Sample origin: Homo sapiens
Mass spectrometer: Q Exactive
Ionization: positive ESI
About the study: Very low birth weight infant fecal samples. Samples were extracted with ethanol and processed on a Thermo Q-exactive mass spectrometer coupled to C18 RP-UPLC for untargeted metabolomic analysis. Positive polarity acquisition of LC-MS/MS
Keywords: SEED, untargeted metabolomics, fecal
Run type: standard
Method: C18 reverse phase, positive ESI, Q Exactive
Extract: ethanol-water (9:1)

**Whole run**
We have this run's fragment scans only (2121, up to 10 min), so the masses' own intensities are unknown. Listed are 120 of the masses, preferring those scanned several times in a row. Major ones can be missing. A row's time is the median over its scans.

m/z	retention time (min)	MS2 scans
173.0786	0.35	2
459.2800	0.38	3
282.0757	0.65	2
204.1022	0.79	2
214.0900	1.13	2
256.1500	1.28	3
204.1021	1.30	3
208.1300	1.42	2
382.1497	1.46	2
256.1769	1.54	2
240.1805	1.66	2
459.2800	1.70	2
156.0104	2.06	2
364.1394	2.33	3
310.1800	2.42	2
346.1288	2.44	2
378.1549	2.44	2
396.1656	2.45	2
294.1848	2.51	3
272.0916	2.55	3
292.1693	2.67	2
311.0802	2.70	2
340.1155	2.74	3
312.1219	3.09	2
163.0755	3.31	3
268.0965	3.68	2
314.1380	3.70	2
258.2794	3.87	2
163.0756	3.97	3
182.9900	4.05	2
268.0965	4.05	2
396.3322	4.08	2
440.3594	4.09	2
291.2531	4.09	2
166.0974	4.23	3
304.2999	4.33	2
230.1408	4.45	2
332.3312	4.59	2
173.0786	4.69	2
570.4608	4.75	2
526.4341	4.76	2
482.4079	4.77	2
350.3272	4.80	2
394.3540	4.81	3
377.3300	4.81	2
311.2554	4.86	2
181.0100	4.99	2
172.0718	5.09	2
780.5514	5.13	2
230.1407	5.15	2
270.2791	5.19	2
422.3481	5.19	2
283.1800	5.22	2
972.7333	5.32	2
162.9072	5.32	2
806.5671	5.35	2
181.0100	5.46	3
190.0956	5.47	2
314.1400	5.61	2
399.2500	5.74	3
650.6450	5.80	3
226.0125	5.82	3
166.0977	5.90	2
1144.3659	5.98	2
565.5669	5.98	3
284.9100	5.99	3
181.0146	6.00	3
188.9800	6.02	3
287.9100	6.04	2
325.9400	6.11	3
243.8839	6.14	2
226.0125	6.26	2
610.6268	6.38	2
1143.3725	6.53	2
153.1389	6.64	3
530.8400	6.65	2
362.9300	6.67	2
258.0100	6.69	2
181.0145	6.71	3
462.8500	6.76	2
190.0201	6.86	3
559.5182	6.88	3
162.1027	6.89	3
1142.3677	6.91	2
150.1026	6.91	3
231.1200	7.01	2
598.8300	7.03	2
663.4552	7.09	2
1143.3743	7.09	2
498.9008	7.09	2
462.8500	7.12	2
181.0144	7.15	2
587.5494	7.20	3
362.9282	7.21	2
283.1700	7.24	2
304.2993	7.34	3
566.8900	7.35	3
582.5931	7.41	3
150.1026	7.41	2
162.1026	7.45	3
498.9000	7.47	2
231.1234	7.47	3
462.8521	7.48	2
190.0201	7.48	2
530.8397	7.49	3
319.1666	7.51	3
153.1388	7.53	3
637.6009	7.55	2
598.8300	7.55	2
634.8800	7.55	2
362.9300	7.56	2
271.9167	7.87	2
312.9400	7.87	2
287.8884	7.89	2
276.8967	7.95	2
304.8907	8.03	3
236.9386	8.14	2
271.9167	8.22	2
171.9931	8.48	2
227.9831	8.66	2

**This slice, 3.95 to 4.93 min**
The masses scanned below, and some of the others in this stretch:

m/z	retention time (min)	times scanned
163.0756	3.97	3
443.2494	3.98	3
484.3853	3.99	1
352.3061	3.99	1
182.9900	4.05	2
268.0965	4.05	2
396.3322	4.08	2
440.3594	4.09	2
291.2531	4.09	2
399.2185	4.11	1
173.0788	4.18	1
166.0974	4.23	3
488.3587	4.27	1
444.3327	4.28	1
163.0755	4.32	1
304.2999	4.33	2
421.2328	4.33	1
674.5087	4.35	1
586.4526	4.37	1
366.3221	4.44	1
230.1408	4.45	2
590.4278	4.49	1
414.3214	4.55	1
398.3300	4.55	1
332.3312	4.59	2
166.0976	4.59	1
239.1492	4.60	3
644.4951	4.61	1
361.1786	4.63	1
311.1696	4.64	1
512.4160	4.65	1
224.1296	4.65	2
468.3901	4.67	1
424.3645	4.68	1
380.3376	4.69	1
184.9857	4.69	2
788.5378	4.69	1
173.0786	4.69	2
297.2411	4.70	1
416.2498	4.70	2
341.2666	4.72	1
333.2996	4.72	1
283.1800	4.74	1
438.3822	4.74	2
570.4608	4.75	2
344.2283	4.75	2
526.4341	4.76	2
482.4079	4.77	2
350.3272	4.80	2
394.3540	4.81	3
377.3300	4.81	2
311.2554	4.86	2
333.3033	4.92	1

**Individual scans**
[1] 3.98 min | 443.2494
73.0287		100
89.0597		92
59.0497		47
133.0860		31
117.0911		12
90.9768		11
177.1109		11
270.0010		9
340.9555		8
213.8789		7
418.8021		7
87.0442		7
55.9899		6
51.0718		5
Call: Ion C19H39O11+, likely [M+H]+ of C19H38O11; structure open.
Structure candidates for C19H38O11 [M+H]+, most likely first:
  0.17 O=COCCOCCOCCOCCOCCOCCOCCOCCOCCO (in silico)
  0.05 O=C(O)CCOCCOCCOCCOCCOCCOCCOCCOCCO
  0.78 something else
Assigned peaks:
  133.0860 C6H13O3+
  117.0911 C6H13O2+
  89.0597 C4H9O2+
  87.0442 C4H7O2+
  73.0287 C3H5O2+
  59.0497 C3H7O+

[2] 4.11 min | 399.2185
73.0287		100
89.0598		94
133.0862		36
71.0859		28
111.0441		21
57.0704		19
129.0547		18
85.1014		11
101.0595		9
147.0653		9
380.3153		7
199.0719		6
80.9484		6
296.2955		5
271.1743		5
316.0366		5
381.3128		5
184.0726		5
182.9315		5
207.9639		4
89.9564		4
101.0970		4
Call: Low-mass fragments fit 89.0598 C4H9O2+, 85.1014 C6H13+, 73.0287 C3H5O2+, 71.0859 C5H11+, 57.0704 C4H9+. Often a marker: 89.0598 (polyethylene glycol unit); isomers are possible. Candidate ion formulas, none certain: C24H31O5+ 0.22. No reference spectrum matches.

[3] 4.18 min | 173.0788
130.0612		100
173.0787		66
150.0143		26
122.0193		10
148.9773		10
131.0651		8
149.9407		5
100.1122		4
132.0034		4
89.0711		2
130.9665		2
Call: Tentative composition C6H14NaO4+. This spectrum alone may not be enough to confirm it.

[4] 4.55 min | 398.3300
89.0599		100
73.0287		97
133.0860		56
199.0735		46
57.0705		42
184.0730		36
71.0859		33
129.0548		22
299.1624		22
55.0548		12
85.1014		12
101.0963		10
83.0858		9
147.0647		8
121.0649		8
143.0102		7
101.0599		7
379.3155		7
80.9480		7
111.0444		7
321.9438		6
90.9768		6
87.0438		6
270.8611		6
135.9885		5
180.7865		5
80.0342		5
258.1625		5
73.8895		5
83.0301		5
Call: Low-mass fragments fit 89.0599 C4H9O2+, 87.0438 C4H7O2+, 85.1014 C6H13+, 83.0858 C6H11+, 73.0287 C3H5O2+, 71.0859 C5H11+, 57.0705 C4H9+, 55.0548 C4H7+. Often a marker: 89.0599 (polyethylene glycol unit); isomers are possible. Formula: undetermined. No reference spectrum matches.

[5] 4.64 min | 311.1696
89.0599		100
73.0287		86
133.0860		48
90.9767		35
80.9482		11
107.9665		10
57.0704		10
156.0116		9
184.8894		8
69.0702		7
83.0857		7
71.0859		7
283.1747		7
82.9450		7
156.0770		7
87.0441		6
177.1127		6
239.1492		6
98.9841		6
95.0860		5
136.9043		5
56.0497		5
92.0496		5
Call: [M+H]+ of C13H26O8; a weak lead is O=COCCOCCOCCOCCOCCOCCO or something close to it.
Structure candidates for C13H26O8 [M+H]+, most likely first:
  0.39 O=COCCOCCOCCOCCOCCOCCO
  0.03 O=C(O)CCOCCOCCOCCOCCOCCO
  0.58 something else
Assigned peaks:
  283.1747 C12H27O7+ (loss of CO)
  239.1492 C10H23O6+ (loss of C3H4O2)
  177.1127 C8H17O4+
  133.0860 C6H13O3+
  95.0860 C7H11+
  89.0599 C4H9O2+
  87.0441 C4H7O2+
  83.0857 C6H11+
  73.0287 C3H5O2+
  71.0859 C5H11+
  69.0702 C5H9+
  57.0704 C4H9+

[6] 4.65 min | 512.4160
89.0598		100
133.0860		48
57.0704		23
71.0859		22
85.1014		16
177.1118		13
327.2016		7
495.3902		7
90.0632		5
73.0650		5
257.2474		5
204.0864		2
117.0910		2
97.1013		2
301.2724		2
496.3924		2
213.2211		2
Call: [M+NH4]+ of C26H54O8; a weak lead is Dodecylheptaglycol, CCCCCCCCCCCCOCCOCCOCCOCCOCCOCCOCCO or something close to it.
Assigned peaks:
  495.3902 C26H55O8+ (loss of NH3)
  327.2016 C14H31O8+
  257.2474 C16H33O2+
  177.1118 C8H17O4+
  133.0860 C6H13O3+
  89.0598 C4H9O2+
  85.1014 C6H13+
  73.0650 C4H9O+
  71.0859 C5H11+
  57.0704 C4H9+

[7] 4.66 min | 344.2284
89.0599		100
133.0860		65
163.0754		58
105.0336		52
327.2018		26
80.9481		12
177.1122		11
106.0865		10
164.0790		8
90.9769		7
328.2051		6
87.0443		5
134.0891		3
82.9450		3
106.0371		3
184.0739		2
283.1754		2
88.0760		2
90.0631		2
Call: [M+NH4]+ of C14H30O8, probably heptaethylene glycol, OCCOCCOCCOCCOCCOCCOCCO. Class: Organooxygen compounds.
Structure candidates for C14H30O8 [M+NH4]+, most likely first:
  0.88 heptaethylene glycol, OCCOCCOCCOCCOCCOCCOCCO
  0.12 something else
Assigned peaks:
  327.2018 C14H31O8+ (loss of NH3)
  177.1122 C8H17O4+ (piece *CCOCCOCCOCCO)
  163.0754 C10H11O2+
  133.0860 C6H13O3+ (piece *CCOCCOCCO)
  105.0336 C7H5O+
  89.0599 C4H9O2+ (piece *CCOCCO)
  87.0443 C4H7O2+

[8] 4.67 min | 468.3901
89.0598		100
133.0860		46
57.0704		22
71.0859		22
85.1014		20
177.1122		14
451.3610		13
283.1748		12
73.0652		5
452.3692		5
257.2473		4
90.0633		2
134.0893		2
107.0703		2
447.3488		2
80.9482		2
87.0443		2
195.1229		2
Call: [M+NH4]+ of C24H50O7; a weak lead is Hexaethylene glycol monododecyl ether, CCCCCCCCCCCCOCCOCCOCCOCCOCCOCCO or something close to it.
Assigned peaks:
  451.3610 C24H51O7+ (loss of NH3)
  283.1748 C12H27O7+
  257.2473 C16H33O2+
  85.1014 C6H13+
  73.0652 C4H9O+
  71.0859 C5H11+
  57.0704 C4H9+

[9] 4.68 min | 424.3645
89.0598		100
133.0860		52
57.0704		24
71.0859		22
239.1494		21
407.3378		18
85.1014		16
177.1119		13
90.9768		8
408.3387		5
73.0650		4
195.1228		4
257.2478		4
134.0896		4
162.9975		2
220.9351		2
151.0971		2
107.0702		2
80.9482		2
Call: [M+NH4]+ of C22H46O6; a weak lead is Laureth-5, CCCCCCCCCCCCOCCOCCOCCOCCOCCO or something close to it.
Assigned peaks:
  407.3378 C22H47O6+ (loss of NH3)
  239.1494 C10H23O6+
  85.1014 C6H13+
  73.0650 C4H9O+
  71.0859 C5H11+
  57.0704 C4H9+

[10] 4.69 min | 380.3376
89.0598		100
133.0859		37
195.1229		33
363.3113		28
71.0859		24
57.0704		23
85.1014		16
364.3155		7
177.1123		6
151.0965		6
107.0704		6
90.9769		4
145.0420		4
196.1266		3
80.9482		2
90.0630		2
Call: Likely 3,6,9,12-Tetraoxatetracosan-1-ol, CCCCCCCCCCCCOCCOCCOCCOCCO or a close isomer (C20H42O5, [M+NH4]+). Class: Organooxygen compounds.
Assigned peaks:
  363.3113 C20H43O5+ (loss of NH3)
  195.1229 C8H19O5+
  151.0965 C6H15O4+
  107.0704 C4H11O3+
  85.1014 C6H13+
  71.0859 C5H11+
  57.0704 C4H9+

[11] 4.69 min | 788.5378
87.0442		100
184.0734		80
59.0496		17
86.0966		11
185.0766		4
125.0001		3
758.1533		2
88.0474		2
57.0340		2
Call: Probably PS 36:2, C42H78NO10P, as [M+H]+. A better scan would help confirm this.
Assigned peaks:
  184.0734 C5H15NO4P+
  87.0442 C4H7O2+
  86.0966 C5H12N+
  59.0496 C3H7O+

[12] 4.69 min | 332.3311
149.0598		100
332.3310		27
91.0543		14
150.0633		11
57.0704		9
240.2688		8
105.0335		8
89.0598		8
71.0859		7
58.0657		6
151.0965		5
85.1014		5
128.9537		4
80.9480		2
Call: Composition C23H42N+; not identified further. Some main peaks are unassigned, so the spectrum may be mixed.

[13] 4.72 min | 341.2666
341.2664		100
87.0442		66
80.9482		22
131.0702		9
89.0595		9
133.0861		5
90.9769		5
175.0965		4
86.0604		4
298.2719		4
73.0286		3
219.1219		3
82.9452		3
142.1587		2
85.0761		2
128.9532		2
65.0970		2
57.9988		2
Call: Tentative composition C20H37O4+. A better scan would help confirm this.
Assigned peaks:
  341.2664 C20H37O4+ precursor
  175.0965 C8H15O4+
  131.0702 C6H11O3+
  87.0442 C4H7O2+
  73.0286 C3H5O2+

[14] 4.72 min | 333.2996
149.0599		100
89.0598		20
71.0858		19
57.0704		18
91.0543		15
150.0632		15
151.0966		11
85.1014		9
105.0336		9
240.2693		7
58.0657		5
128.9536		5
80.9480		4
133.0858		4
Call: Ion C19H41O4+, likely [M+H]+ of C19H40O4; structure open.

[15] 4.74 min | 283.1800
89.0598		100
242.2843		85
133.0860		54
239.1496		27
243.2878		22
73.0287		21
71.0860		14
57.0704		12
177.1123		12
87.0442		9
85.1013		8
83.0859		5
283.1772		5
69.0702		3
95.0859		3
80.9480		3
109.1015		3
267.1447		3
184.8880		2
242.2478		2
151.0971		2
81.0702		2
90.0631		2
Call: Low-mass fragments fit 89.0598 C4H9O2+, 85.1013 C6H13+, 83.0859 C6H11+, 73.0287 C3H5O2+, 71.0860 C5H11+, 57.0704 C4H9+. Often a marker: 89.0598 (polyethylene glycol unit); isomers are possible. Formula: undetermined. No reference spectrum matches.

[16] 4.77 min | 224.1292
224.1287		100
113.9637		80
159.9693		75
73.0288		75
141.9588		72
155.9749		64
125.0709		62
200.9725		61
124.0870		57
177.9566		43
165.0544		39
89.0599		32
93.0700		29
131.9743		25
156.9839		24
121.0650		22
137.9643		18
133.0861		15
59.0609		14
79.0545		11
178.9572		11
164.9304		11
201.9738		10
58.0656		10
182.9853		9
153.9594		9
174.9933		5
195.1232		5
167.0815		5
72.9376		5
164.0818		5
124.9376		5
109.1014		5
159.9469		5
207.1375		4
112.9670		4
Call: Tentative composition C12H18NO3+. Some main peaks are unassigned, so the spectrum may be mixed.

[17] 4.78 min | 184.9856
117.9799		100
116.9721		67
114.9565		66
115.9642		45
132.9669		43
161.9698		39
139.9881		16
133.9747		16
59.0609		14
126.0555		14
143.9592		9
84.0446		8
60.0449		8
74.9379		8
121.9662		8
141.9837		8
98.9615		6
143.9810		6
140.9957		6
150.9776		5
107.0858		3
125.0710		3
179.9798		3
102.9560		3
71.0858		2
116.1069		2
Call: Reads as inorganic or metal-containing ion.

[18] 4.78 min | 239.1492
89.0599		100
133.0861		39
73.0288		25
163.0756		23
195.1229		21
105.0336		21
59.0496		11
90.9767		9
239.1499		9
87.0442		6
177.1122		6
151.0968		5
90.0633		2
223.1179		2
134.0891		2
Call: [M+H]+ of C10H22O6, probably pentaethylene glycol, OCCOCCOCCOCCOCCO.
Structure candidates for C10H22O6 [M+H]+, most likely first:
  0.85 pentaethylene glycol, OCCOCCOCCOCCOCCO
  0.15 something else
Assigned peaks:
  239.1499 C10H23O6+ precursor
  195.1229 C8H19O5+ (loss of C2H4O)
  177.1122 C8H17O4+ (piece *CCOCCOCCOCCO)
  151.0968 C6H15O4+ (piece *OCCOCCOCCO)
  133.0861 C6H13O3+ (piece *CCOCCOCCO)
  105.0336 C7H5O+
  89.0599 C4H9O2+ (piece *CCOCCO)
  87.0442 C4H7O2+
  73.0288 C3H5O2+
  59.0496 C3H7O+

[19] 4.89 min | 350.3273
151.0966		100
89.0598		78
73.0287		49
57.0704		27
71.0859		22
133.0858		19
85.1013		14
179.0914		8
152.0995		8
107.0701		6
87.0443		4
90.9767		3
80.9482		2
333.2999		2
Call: Appears at about the same time as scan 14, and together they fit one molecule, C19H40O4, as [M+H]+ there and [M+NH4]+ here. [M+NH4]+ of C19H40O4; a weak lead is 2-[2-(2-tridecoxyethoxy)ethoxy]ethanol, CCCCCCCCCCCCCOCCOCCOCCO or something close to it. Class: Organooxygen compounds.
Assigned peaks:
  151.0966 C6H15O4+
  107.0701 C4H11O3+
  87.0443 C4H7O2+
  85.1013 C6H13+
  73.0287 C3H5O2+
  71.0859 C5H11+
  57.0704 C4H9+

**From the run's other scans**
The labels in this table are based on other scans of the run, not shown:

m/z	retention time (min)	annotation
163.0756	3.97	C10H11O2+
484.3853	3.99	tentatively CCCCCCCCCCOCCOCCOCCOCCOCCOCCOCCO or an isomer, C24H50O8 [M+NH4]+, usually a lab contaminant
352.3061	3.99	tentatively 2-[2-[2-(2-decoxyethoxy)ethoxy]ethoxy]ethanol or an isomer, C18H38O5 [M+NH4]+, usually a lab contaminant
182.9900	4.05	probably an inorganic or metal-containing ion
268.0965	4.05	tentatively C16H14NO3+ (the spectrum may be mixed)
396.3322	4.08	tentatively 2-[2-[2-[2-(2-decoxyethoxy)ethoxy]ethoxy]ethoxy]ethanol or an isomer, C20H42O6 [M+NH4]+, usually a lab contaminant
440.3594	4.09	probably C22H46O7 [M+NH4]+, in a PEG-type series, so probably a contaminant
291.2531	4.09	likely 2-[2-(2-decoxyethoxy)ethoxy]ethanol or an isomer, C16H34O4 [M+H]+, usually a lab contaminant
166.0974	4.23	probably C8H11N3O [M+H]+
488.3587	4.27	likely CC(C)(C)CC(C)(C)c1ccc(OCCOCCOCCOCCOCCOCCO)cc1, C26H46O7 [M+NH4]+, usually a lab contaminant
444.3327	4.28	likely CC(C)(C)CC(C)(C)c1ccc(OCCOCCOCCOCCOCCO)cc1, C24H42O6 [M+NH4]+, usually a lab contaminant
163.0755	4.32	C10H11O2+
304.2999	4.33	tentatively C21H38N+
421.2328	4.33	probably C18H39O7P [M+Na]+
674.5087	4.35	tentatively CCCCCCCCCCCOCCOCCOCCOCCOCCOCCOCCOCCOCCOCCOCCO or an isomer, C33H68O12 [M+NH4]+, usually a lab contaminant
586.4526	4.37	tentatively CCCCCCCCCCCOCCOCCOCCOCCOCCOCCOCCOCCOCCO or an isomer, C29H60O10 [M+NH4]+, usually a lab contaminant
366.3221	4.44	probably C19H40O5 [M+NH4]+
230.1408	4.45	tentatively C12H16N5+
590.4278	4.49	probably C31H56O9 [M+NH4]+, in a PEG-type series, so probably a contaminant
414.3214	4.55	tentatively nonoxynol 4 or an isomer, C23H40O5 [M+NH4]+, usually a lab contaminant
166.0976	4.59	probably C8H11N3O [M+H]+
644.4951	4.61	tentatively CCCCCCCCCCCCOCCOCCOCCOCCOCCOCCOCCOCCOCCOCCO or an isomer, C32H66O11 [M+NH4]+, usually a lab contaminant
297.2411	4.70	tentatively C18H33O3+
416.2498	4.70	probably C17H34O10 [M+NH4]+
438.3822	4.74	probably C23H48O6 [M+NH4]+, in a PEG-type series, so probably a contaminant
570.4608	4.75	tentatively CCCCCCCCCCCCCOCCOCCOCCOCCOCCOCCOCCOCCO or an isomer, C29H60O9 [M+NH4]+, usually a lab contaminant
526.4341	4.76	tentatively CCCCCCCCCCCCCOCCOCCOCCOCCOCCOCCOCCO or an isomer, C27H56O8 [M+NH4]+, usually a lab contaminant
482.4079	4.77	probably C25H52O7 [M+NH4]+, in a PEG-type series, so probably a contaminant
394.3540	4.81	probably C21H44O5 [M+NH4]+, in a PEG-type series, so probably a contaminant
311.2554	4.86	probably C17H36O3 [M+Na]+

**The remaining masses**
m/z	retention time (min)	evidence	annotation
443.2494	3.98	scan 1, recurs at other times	probably C19H38O11 [M+H]+ (perhaps background, or a peak's tail)
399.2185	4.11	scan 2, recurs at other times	unlabelled (perhaps background, or a peak's tail)
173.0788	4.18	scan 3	tentatively C6H14NaO4+
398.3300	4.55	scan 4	unlabelled
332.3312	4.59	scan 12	probably C23H42N+ (the spectrum may be mixed)
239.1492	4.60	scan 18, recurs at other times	likely pentaethylene glycol, C10H22O6 [M+H]+, usually a lab contaminant (perhaps background, or a peak's tail)
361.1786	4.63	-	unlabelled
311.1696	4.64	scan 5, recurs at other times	tentatively O=COCCOCCOCCOCCOCCOCCO or an isomer, C13H26O8 [M+H]+, usually a lab contaminant (perhaps background, or a peak's tail)
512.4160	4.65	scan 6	tentatively Dodecylheptaglycol or an isomer, C26H54O8 [M+NH4]+, usually a lab contaminant
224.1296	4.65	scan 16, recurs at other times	tentatively C12H18NO3+ (the spectrum may be mixed) (perhaps background, or a peak's tail)
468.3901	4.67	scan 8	tentatively Hexaethylene glycol monododecyl ether or an isomer, C24H50O7 [M+NH4]+, usually a lab contaminant
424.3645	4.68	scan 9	tentatively Laureth-5 or an isomer, C22H46O6 [M+NH4]+, usually a lab contaminant
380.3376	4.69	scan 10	likely 3,6,9,12-Tetraoxatetracosan-1-ol or an isomer, C20H42O5 [M+NH4]+, usually a lab contaminant
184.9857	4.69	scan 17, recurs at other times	probably an inorganic or metal-containing ion (perhaps background, or a peak's tail)
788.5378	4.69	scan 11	likely PS 36:2, C42H78NO10P [M+H]+
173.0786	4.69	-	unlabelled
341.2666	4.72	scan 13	tentatively C20H37O4+
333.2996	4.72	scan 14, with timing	probably [M+H]+ of the molecule that gives 350.3272 (tentatively 2-[2-(2-tridecoxyethoxy)ethoxy]ethanol or an isomer), usually a lab contaminant
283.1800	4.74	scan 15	unlabelled
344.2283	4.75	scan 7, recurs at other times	likely heptaethylene glycol, C14H30O8 [M+NH4]+, usually a lab contaminant (perhaps background, or a peak's tail)
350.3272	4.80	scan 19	tentatively 2-[2-(2-tridecoxyethoxy)ethoxy]ethanol or an isomer, C19H40O4 [M+NH4]+, usually a lab contaminant
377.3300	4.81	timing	probably [M+H]+ of the molecule that gives 394.3540 (C21H44O5), in a PEG-type series, so probably a contaminant
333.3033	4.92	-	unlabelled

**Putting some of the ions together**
- At 4.80 min, 2 masses probably come from one molecule, tentatively 2-[2-(2-tridecoxyethoxy)ethoxy]ethanol or an isomer (C19H40O4), usually a lab contaminant: 350.3272 [M+NH4]+ and 333.2996 [M+H]+.
- At 4.81 min, 2 masses probably come from one molecule, C21H44O5, in a PEG-type series, so probably a contaminant: 394.3540 [M+NH4]+ and 377.3300 [M+H]+.